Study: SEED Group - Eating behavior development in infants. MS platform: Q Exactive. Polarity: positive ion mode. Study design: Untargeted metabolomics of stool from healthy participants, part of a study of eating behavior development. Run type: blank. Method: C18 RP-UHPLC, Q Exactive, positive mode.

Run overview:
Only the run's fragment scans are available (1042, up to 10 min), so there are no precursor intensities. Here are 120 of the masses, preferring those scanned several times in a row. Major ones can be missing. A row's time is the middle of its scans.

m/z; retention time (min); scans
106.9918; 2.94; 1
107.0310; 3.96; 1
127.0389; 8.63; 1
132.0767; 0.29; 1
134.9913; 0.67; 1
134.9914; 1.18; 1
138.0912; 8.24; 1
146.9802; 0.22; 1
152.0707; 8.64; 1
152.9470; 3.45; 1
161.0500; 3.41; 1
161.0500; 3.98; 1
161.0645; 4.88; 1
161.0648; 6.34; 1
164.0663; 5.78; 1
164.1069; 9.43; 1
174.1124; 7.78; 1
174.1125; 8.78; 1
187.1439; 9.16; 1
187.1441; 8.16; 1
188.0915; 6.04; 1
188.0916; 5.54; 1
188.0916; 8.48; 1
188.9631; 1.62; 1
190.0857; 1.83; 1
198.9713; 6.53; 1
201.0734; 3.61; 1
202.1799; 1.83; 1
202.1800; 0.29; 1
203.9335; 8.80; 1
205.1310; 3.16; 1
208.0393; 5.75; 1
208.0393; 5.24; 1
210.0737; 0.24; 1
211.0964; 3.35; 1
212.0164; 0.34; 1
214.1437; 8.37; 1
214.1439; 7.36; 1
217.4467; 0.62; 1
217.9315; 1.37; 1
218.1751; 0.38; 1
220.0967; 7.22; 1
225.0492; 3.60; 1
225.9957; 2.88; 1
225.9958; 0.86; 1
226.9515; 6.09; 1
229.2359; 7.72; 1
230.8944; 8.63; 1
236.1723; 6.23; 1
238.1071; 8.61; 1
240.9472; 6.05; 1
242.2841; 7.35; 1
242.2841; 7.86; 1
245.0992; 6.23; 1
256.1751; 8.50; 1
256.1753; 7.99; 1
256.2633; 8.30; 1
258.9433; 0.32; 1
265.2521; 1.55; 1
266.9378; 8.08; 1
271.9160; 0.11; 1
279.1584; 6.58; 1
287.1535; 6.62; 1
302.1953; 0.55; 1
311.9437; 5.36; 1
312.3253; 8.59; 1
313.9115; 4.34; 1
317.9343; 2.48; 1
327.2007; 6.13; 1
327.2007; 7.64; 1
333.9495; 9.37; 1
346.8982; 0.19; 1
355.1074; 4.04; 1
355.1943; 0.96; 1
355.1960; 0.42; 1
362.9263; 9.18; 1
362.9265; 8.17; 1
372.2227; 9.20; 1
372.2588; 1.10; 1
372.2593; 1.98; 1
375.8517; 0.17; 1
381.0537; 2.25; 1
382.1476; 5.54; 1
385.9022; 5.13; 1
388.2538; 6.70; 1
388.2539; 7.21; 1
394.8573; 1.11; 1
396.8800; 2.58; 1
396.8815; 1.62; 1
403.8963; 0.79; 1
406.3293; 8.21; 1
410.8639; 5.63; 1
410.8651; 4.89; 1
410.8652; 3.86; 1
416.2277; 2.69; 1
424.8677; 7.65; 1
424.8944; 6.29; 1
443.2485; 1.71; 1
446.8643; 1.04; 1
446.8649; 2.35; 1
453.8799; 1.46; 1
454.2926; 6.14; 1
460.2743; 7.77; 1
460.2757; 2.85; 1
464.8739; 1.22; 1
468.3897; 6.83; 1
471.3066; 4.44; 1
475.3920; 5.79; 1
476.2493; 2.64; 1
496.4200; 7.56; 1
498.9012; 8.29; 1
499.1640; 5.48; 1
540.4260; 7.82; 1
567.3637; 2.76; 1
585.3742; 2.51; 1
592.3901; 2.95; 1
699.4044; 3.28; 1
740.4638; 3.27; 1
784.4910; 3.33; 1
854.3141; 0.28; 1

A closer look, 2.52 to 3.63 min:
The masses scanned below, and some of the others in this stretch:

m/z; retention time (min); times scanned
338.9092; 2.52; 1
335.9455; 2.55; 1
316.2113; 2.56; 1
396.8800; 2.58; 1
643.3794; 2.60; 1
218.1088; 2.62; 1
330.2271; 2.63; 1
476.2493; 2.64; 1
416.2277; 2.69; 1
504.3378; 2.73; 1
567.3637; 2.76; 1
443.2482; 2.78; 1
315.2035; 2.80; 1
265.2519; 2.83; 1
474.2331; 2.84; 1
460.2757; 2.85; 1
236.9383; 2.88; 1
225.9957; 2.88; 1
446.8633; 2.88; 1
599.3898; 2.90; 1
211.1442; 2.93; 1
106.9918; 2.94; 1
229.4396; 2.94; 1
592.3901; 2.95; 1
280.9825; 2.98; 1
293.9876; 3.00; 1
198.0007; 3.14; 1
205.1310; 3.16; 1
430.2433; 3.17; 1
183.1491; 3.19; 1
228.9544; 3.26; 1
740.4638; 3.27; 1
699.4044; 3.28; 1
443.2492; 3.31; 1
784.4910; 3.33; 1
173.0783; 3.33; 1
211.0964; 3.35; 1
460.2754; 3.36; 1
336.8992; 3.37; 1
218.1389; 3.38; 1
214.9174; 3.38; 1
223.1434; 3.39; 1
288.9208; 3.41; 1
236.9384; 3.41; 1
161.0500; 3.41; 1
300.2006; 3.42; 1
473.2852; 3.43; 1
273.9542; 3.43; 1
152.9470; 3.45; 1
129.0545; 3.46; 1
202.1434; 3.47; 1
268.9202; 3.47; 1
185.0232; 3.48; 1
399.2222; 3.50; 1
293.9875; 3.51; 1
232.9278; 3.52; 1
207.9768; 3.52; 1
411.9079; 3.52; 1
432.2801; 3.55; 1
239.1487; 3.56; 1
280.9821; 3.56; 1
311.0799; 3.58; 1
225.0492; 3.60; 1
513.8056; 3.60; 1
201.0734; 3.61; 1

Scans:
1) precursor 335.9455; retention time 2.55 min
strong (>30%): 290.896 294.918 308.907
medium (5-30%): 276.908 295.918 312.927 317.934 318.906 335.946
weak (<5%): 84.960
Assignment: Likely inorganic or metal-containing ion. Estimated probability 0.80.

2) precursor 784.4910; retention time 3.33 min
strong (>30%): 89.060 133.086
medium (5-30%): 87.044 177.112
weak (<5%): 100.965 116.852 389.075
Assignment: Likely HO-PEG17-OH, OCCOCCOCCOCCOCCOCCOCCOCCOCCOCCOCCOCCOCCOCCOCCOCCOCCO (C34H70O18, [M+NH4]+). Estimated probability 0.87. Class: Organooxygen compounds.
Possible structures for C34H70O18 [M+NH4]+ (probability): HO-PEG17-OH, OCCOCCOCCOCCOCCOCCOCCOCCOCCOCCOCCOCCOCCOCCOCCOCCOCCO 87%; something else 13%

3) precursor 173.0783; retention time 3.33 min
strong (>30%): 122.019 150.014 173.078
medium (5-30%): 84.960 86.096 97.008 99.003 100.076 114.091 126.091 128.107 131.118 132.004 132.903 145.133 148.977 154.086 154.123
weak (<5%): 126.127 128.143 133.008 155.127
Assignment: Small ions: 100.076 C5H10NO+. No formula scored well. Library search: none.

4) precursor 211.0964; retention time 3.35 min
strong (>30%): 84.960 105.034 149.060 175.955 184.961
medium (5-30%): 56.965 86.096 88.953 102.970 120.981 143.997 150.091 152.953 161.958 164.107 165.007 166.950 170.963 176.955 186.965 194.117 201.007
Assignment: Ion formula C11H15O4+; adduct and structure open. A better scan would help confirm this. Much of the strong signal is not assigned to this ion.

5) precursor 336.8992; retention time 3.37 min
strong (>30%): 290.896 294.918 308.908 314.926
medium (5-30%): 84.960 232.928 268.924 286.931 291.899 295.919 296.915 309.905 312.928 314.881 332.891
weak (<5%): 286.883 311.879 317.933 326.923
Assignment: Likely inorganic or metal-containing ion. Estimated probability 0.80.

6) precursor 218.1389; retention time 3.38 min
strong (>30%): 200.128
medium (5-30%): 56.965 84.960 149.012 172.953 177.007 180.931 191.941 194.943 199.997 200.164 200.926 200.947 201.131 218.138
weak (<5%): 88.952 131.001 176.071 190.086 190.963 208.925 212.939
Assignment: Neutral losses: H2O to 200.128. Tentative composition C10H20NO4+. Estimated probability 0.86.

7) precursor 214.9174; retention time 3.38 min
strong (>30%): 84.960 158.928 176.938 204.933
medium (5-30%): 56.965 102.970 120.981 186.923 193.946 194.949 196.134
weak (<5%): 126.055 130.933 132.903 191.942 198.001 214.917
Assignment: Likely inorganic or metal-containing ion. Estimated probability 0.80.

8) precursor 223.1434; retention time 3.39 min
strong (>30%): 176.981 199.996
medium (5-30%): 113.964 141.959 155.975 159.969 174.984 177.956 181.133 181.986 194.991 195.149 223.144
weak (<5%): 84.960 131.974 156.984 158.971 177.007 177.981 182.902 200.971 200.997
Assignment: Tentative composition C12H19N2O2+. A better scan would help confirm this. Much of the strong signal is not assigned to this ion.

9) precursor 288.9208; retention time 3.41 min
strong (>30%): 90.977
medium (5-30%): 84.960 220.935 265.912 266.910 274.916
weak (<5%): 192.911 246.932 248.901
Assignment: Likely inorganic or metal-containing ion. Estimated probability 0.80.

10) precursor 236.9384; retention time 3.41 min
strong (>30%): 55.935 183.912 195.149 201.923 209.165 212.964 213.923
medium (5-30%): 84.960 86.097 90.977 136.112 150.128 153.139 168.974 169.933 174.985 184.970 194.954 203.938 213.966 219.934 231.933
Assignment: Likely inorganic or metal-containing ion. Estimated probability 0.80.

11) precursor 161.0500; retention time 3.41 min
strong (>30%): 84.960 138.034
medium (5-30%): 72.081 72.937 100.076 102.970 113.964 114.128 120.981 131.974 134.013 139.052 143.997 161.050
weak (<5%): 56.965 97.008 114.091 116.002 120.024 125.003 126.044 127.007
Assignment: Small ions: 100.076 C5H10NO+. No formula scored well. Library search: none.

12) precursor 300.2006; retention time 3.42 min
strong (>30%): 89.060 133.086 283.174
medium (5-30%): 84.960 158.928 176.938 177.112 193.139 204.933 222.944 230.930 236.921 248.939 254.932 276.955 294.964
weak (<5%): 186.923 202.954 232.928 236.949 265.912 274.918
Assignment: Neutral losses: NH3 to 283.174. Likely Hexaethylene glycol, OCCOCCOCCOCCOCCOCCO (C12H26O7, [M+NH4]+). Estimated probability 0.81.
Possible structures for C12H26O7 [M+NH4]+ (probability): Hexaethylene glycol, OCCOCCOCCOCCOCCOCCO 81%; something else 19%

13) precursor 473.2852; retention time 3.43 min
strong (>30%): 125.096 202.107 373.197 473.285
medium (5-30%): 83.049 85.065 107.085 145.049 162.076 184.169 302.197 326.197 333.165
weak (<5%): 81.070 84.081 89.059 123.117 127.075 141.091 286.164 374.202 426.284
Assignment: Small ions: 107.085 C8H11+, 83.049 C5H7O+. Formula candidates: C23H41N2O8+, score 0.40. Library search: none.

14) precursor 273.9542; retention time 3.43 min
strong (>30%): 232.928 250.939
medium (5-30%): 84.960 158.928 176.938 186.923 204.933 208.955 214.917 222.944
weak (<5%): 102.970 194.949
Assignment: Likely inorganic or metal-containing ion. Estimated probability 0.80.

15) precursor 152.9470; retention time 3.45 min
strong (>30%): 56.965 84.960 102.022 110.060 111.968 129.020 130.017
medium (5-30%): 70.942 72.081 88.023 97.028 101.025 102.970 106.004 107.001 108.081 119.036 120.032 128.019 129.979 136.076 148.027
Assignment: No formula scored well. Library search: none.

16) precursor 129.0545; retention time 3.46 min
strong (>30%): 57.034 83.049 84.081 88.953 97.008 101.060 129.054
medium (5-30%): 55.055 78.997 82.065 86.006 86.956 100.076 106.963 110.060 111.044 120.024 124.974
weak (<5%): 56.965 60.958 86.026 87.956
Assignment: Neutral losses: H2O to 111.044, CO to 101.060, CH2O2 to 83.049, C2H2O3 to 55.055. Small ions: 101.060 C5H9O2+, 83.049 C5H7O+, 57.034 C3H5O+, 55.055 C4H7+. No formula scored well. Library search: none.

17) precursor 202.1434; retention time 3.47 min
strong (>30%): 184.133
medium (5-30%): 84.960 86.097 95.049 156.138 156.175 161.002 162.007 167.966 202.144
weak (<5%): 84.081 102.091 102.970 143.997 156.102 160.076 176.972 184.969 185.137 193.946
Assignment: Neutral losses: H2O to 184.133. Fragments: 184.133 C10H18NO2+, 86.097 C5H12N+. Tentative composition C10H20NO3+. Estimated probability 0.88.

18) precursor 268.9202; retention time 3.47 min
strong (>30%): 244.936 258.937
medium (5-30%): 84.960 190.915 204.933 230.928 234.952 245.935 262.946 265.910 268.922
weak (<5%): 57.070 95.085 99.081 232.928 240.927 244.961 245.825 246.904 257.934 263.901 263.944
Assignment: Likely inorganic or metal-containing ion. Estimated probability 0.80.

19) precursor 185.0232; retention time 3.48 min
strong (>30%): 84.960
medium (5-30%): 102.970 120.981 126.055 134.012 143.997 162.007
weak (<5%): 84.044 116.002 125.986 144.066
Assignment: Likely calcium adduct ion: CaC5H9N2O3+. Estimated probability 0.93.

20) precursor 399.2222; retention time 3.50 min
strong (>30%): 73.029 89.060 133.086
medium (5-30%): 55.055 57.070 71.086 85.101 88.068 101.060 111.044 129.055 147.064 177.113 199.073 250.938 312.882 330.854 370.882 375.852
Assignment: Fragments: 89.060 C4H9O2+, 73.029 C3H5O2+. C17H35O10+; most likely C17H34O10 as [M+H]+. No structure assigned. Estimated probability 0.90.
Possible structures for C17H34O10 [M+H]+ (probability): O=COCCOCCOCCOCCOCCOCCOCCOCCO (in silico) 17%; O=C(O)CCOCCOCCOCCOCCOCCOCCOCCO 15%; something else 68%

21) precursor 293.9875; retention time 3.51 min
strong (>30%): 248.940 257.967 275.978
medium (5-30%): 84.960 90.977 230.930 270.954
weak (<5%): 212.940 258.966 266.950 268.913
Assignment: Likely inorganic or metal-containing ion. Estimated probability 0.80.

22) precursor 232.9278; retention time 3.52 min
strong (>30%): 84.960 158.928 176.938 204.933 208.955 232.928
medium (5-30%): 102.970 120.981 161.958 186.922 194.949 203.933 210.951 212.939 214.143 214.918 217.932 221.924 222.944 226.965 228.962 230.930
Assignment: Likely inorganic or metal-containing ion. Estimated probability 0.80.

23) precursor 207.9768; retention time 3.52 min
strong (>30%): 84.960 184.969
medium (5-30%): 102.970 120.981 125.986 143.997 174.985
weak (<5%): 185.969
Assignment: Likely inorganic or metal-containing ion. Estimated probability 0.80.

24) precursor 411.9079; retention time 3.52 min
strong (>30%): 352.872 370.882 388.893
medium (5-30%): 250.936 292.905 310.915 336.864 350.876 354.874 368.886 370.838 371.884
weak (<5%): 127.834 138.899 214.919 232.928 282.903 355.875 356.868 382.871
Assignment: Likely inorganic or metal-containing ion. Estimated probability 0.80.

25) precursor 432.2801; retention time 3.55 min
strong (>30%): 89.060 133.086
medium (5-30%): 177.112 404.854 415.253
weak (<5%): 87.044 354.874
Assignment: Neutral losses: NH3 to 415.253. Peaks explained: 133.086 C6H13O3+, 89.060 C4H9O2+. Likely Nonaethylene glycol, OCCOCCOCCOCCOCCOCCOCCOCCOCCO (C18H38O10, [M+NH4]+). Estimated probability 0.87.
Possible structures for C18H38O10 [M+NH4]+ (probability): Nonaethylene glycol, OCCOCCOCCOCCOCCOCCOCCOCCOCCO 87%; something else 13%

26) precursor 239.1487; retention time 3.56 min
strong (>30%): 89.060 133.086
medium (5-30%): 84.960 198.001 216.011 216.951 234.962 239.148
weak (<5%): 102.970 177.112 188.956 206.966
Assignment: Fragment formulas: 133.086 C6H13O3+, 89.060 C4H9O2+. Likely pentaethylene glycol, OCCOCCOCCOCCOCCO (C10H22O6, [M+H]+). Estimated probability 0.87.
Possible structures for C10H22O6 [M+H]+ (probability): pentaethylene glycol, OCCOCCOCCOCCOCCO 87%; something else 13%

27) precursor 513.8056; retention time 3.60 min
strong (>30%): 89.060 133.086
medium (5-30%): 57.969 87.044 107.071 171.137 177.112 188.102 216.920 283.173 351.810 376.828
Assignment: Small ions: 107.071 C4H11O3+, 89.060 C4H9O2+, 87.044 C4H7O2+. Possible markers: 89.060 (polyethylene glycol unit). No formula scored well. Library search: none.

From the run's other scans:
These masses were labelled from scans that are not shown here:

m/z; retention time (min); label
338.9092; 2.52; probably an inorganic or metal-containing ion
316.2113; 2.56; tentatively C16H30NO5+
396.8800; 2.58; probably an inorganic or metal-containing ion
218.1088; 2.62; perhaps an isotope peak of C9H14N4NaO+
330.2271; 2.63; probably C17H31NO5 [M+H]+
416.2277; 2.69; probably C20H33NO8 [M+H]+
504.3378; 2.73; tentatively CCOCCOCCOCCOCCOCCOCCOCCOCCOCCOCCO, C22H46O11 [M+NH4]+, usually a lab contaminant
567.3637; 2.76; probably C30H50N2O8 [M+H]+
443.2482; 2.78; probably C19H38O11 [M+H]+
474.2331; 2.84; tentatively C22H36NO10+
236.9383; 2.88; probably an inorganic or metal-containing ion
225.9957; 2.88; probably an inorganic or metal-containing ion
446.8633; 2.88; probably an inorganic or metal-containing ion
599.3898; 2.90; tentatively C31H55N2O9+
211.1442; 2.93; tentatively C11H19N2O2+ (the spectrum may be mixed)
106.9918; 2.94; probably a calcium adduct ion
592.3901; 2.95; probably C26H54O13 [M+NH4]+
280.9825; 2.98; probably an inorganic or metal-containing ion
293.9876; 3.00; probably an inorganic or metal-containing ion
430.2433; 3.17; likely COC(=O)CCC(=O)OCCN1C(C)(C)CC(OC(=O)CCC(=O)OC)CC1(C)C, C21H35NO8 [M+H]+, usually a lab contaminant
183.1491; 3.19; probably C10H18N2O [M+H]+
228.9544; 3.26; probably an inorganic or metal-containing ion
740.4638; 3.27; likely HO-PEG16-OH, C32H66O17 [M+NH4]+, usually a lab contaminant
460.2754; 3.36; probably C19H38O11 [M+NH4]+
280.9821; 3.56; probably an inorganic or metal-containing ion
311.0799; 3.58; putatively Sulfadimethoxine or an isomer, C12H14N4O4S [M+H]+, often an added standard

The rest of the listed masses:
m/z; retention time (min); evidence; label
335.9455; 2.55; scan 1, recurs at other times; probably an inorganic or metal-containing ion (perhaps background, or a peak's tail)
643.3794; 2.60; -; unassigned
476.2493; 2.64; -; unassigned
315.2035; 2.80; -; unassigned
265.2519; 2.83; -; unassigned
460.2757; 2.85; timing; probably [M+NH4]+ of the molecule that gives 443.2482 (C19H38O11)
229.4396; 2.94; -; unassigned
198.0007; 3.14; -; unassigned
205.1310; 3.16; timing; probably [M+Na]+ of the molecule that gives 183.1491 (C10H18N2O)
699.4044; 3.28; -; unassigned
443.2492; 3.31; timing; probably [M+H]+ of the molecule that gives 460.2754 (C19H38O11)
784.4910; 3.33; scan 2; likely HO-PEG17-OH, C34H70O18 [M+NH4]+, usually a lab contaminant
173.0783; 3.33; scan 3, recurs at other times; unassigned (perhaps background, or a peak's tail)
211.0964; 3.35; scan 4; probably C11H15O4+ (the spectrum may be mixed)
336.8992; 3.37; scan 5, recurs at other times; probably an inorganic or metal-containing ion (perhaps background, or a peak's tail)
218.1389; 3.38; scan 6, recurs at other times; tentatively C10H20NO4+ (perhaps background, or a peak's tail)
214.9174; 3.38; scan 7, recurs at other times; probably an inorganic or metal-containing ion (perhaps background, or a peak's tail)
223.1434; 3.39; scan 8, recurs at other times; tentatively C12H19N2O2+ (the spectrum may be mixed) (perhaps background, or a peak's tail)
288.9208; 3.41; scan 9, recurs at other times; probably an inorganic or metal-containing ion (perhaps background, or a peak's tail)
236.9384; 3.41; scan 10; probably an inorganic or metal-containing ion
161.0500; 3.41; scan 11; unassigned
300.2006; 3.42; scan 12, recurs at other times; likely Hexaethylene glycol, C12H26O7 [M+NH4]+, usually a lab contaminant (perhaps background, or a peak's tail)
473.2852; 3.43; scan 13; unassigned
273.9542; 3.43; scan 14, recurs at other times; probably an inorganic or metal-containing ion (perhaps background, or a peak's tail)
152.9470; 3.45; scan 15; unassigned
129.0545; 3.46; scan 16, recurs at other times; unassigned (perhaps background, or a peak's tail)
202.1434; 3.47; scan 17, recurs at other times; tentatively C10H20NO3+ (perhaps background, or a peak's tail)
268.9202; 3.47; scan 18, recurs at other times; probably an inorganic or metal-containing ion (perhaps background, or a peak's tail)
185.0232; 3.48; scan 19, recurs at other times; probably a calcium adduct ion (perhaps background, or a peak's tail)
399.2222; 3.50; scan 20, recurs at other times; probably C17H34O10 [M+H]+ (perhaps background, or a peak's tail)
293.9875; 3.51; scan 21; probably an inorganic or metal-containing ion
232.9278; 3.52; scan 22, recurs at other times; probably an inorganic or metal-containing ion (perhaps background, or a peak's tail)
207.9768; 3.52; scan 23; probably an inorganic or metal-containing ion
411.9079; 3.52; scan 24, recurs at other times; probably an inorganic or metal-containing ion (perhaps background, or a peak's tail)
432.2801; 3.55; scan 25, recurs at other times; likely Nonaethylene glycol, C18H38O10 [M+NH4]+, usually a lab contaminant (perhaps background, or a peak's tail)
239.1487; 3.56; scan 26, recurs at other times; likely pentaethylene glycol, C10H22O6 [M+H]+, usually a lab contaminant (perhaps background, or a peak's tail)
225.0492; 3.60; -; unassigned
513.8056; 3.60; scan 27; unassigned
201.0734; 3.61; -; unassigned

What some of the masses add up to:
- At 2.78 min, 2 masses probably come from one molecule, C19H38O11: 443.2482 [M+H]+ and 460.2757 [M+NH4]+.
- At 3.19 min, 2 masses probably come from one molecule, C10H18N2O: 183.1491 [M+H]+ and 205.1310 [M+Na]+.
- At 3.36 min, 2 masses probably come from one molecule, C19H38O11: 460.2754 [M+NH4]+ and 443.2492 [M+H]+.